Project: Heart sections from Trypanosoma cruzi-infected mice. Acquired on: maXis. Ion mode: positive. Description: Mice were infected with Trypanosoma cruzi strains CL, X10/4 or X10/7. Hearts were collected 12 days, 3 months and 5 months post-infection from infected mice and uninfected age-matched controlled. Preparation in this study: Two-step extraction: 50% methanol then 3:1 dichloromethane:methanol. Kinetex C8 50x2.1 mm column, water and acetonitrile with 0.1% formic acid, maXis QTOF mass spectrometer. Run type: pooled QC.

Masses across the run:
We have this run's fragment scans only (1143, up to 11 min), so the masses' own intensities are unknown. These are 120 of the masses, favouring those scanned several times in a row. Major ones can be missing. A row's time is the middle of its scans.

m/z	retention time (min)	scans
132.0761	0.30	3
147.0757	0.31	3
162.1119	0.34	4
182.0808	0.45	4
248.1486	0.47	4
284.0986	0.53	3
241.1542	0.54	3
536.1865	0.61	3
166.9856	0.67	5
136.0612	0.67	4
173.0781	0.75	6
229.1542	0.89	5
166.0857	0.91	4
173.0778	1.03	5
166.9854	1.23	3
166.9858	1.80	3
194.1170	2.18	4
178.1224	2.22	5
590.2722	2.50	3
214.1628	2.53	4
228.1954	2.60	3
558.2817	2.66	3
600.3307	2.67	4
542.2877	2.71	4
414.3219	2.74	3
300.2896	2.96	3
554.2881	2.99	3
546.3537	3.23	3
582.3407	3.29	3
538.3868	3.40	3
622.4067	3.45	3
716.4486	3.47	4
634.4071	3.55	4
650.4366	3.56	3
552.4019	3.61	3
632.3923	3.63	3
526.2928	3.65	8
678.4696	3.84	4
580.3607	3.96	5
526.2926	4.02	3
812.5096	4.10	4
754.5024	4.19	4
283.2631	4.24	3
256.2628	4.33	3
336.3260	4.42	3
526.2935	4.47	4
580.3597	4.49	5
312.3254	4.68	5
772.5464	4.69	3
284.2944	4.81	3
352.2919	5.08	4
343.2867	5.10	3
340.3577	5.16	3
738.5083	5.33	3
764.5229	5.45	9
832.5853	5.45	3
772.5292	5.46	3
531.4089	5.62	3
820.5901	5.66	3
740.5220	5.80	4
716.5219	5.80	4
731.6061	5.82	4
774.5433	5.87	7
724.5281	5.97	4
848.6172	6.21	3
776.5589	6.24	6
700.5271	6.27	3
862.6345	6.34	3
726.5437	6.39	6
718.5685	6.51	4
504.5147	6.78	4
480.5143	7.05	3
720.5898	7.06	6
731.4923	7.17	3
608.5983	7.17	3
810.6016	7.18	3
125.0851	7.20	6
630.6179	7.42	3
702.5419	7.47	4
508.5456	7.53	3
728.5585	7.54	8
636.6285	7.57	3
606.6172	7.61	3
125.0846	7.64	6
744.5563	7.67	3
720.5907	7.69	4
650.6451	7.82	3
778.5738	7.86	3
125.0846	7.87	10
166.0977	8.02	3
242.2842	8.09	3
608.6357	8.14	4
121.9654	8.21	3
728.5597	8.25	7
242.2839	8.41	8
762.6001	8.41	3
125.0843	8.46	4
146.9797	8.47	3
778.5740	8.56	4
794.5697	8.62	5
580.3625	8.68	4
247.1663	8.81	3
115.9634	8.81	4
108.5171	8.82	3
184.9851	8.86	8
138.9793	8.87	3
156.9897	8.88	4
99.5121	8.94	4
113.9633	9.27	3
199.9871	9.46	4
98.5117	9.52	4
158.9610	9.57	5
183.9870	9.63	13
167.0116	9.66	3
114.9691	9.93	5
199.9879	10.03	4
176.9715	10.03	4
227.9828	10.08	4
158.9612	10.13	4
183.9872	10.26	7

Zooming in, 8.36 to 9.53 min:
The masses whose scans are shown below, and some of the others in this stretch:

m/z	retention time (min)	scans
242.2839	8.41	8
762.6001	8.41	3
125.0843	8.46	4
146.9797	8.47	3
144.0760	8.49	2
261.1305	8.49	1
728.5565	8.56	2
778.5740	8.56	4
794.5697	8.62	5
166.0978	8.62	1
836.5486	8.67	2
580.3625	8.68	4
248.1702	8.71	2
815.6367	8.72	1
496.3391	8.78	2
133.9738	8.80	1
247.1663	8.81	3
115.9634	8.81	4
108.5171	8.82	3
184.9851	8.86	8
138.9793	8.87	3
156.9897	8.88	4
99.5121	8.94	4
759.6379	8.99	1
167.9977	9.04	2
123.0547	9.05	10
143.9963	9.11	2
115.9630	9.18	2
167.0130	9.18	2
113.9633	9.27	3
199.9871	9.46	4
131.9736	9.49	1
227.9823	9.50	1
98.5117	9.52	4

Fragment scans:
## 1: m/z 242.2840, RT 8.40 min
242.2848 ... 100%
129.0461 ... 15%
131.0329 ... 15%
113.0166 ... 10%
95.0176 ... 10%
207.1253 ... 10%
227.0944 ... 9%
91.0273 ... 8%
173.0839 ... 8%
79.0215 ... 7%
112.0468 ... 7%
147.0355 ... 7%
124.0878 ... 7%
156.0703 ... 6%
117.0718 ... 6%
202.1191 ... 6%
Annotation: Best ion formula, uncertain: C16H36N+.

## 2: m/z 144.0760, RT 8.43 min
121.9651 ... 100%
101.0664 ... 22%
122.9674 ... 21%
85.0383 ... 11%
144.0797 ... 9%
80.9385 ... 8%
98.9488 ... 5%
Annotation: Best ion formula, uncertain: C5H10N3O2+. This scan alone may not settle the call. Much of the strong signal is not assigned to this ion.

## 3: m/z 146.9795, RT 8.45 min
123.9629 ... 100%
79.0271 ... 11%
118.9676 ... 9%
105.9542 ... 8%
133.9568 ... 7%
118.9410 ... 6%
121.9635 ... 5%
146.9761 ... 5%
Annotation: Reads as inorganic or metal-containing ion.

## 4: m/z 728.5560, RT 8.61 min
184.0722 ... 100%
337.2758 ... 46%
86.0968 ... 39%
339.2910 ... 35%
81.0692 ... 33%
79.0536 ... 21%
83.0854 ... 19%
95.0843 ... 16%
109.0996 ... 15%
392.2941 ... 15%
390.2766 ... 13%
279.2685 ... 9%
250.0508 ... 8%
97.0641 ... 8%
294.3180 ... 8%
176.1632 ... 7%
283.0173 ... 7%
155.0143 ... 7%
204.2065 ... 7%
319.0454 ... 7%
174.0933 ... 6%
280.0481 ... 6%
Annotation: Best ion formula, uncertain: C41H79NO7P+.
Assigned peaks:
- 79.0536 C6H7+
- 81.0692 C6H9+
- 83.0854 C6H11+
- 86.0968 C5H12N+
- 95.0843 C7H11+
- 97.0641 C6H9O+
- 109.0996 C8H13+
- 176.1632 C9H22NO2+
- 279.2685 C19H35O+
- 337.2758 C24H35N+•
- 339.2910 C24H37N+•
- 392.2941 C27H38NO+

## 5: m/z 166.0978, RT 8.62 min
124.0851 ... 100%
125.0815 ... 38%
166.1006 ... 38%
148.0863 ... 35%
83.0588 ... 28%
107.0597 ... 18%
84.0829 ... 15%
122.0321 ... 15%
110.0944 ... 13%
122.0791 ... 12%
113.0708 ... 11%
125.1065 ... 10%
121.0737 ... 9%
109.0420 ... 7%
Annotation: Likely formula C8H11N3O ([M+H]+, ion C8H12N3O+). This scan alone may not settle the call.
Assigned peaks:
- 83.0588 C4H7N2+ (C4H5NO lost)
- 107.0597 C6H7N2+ (C2H5NO lost)
- 113.0708 C5H9N2O+ (C3H3N lost)
- 124.0851 C6H10N3+ (C2H2O lost)
- 148.0863 C8H10N3+ (H2O lost)
Ranked candidates for C8H11N3O [M+H]+:
- N-(2,5-dimethylpyrimidin-4-yl)acetamide, CC(=O)Nc1nc(C)ncc1C (in silico) (0.06)
- CC(=O)Nc1cnc(C)nc1C (in silico) (0.03)
- CC(=O)Nc1nc(C)cnc1C (in silico) (0.03)
- none of these (0.88)

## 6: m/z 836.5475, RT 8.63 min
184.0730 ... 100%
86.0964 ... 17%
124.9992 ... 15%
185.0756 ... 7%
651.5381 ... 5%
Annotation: Likely formula C46H78NO10P ([M+H]+, ion C46H79NO10P+). This scan alone may not settle the call.
Assigned peaks:
- 86.0964 C5H12N+

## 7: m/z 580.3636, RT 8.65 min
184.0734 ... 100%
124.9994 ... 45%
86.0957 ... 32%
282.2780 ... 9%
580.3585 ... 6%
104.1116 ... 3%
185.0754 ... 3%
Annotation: Likely formula C28H54NO9P ([M+H]+, ion C28H55NO9P+). This scan alone may not settle the call.
Assigned peaks:
- 86.0957 C5H12N+
- 282.2780 C18H36NO+
- 580.3585 C28H55NO9P+ precursor

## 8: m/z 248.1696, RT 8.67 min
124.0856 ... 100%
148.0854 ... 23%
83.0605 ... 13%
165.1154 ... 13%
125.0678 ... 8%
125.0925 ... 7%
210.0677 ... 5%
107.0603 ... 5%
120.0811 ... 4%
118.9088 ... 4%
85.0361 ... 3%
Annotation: Ion formula C12H19N6+; adduct and structure open. The selected precursor is its M+1 isotope peak.

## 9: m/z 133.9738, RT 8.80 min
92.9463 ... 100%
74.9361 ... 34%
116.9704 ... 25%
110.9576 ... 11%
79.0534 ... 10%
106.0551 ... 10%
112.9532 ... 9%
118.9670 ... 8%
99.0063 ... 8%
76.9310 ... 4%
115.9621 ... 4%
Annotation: Reads as inorganic or metal-containing ion.

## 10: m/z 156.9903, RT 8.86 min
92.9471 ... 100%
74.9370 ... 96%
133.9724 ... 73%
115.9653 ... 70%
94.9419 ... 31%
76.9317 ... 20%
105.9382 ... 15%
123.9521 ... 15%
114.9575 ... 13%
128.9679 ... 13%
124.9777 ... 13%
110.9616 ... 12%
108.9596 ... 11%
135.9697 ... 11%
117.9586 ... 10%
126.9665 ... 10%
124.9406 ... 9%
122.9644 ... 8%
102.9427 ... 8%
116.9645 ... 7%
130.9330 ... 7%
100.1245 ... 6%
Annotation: Reads as inorganic or metal-containing ion.

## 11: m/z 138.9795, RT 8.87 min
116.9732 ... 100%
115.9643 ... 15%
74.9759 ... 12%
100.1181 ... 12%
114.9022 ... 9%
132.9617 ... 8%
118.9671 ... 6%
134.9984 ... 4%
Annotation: Reads as inorganic or metal-containing ion.

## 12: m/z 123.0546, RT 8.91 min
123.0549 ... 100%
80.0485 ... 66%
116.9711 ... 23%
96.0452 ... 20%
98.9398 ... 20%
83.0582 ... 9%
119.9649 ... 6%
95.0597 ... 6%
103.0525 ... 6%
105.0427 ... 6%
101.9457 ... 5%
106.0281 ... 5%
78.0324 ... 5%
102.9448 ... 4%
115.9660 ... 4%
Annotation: Ion formula C6H7N2O+; adduct and structure open. This scan alone may not settle the call.

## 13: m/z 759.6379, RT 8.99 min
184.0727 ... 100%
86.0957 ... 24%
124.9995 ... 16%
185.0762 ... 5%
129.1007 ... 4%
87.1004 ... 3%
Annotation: SM 38:1;O2, C43H87N2O6P, [M+H]+; sphingomyelin by its class-specific fragments.
Assigned peaks:
- 86.0957 C5H12N+

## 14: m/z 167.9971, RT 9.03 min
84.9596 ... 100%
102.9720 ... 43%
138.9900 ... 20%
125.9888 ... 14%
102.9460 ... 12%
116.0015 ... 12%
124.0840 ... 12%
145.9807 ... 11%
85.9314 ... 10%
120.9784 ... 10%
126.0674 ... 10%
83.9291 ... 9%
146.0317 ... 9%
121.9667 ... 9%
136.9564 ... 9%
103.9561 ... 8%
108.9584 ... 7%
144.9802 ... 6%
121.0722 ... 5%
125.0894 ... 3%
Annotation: Reads as inorganic or metal-containing ion. This scan alone may not settle the call.

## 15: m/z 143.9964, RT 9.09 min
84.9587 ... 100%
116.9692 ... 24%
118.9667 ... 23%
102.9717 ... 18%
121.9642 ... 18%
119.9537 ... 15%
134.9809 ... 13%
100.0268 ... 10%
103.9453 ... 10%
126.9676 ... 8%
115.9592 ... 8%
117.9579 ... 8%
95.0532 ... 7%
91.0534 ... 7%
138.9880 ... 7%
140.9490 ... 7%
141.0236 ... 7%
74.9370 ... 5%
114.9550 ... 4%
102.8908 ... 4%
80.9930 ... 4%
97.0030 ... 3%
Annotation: Reads as inorganic or metal-containing ion. This scan alone may not settle the call.

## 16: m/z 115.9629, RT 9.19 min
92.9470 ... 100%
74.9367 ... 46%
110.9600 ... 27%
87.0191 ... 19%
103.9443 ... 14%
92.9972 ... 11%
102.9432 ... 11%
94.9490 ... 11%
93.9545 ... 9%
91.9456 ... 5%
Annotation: Reads as inorganic or metal-containing ion.

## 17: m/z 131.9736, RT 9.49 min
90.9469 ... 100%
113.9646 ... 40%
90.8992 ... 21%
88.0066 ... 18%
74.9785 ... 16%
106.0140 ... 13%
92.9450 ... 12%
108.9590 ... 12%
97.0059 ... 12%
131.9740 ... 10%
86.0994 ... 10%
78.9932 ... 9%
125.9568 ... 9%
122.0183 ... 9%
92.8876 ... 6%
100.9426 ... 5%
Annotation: Reads as inorganic or metal-containing ion.

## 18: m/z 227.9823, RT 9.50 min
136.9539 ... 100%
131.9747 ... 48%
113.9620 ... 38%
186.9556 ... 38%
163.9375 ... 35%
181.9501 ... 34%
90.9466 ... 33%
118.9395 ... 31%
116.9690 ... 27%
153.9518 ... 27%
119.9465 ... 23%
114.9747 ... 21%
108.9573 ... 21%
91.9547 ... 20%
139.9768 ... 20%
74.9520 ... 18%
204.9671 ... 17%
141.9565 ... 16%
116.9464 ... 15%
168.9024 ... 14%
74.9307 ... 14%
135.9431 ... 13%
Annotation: Reads as inorganic or metal-containing ion. This scan alone may not settle the call.

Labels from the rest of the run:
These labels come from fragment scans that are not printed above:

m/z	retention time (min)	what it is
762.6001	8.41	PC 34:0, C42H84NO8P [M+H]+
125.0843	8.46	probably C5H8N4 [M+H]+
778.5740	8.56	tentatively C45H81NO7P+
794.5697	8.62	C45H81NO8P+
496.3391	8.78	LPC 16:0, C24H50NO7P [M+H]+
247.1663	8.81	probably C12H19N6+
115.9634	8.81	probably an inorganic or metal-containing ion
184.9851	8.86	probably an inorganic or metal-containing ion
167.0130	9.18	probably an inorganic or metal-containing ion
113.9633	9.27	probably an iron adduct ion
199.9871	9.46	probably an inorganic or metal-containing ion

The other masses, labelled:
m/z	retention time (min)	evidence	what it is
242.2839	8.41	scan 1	tentatively C16H36N+
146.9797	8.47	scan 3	probably an inorganic or metal-containing ion
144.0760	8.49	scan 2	tentatively C5H10N3O2+ (the spectrum may be mixed)
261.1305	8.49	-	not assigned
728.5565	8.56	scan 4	tentatively C41H79NO7P+
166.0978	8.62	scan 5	probably C8H11N3O [M+H]+
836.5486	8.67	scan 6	probably C46H78NO10P [M+H]+
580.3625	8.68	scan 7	probably C28H54NO9P [M+H]+
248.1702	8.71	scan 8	perhaps an isotope peak of C12H19N6+
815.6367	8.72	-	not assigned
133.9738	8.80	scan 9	probably an inorganic or metal-containing ion
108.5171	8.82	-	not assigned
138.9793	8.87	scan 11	probably an inorganic or metal-containing ion
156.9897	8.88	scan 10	probably an inorganic or metal-containing ion
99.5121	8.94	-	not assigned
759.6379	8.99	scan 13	SM 38:1;O2, C43H87N2O6P [M+H]+
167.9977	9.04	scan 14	probably an inorganic or metal-containing ion
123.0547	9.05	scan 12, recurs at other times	probably C6H7N2O+ (perhaps background, or a peak's tail)
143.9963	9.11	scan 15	probably an inorganic or metal-containing ion
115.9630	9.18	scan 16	probably an inorganic or metal-containing ion
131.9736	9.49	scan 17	probably an inorganic or metal-containing ion
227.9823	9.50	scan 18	probably an inorganic or metal-containing ion
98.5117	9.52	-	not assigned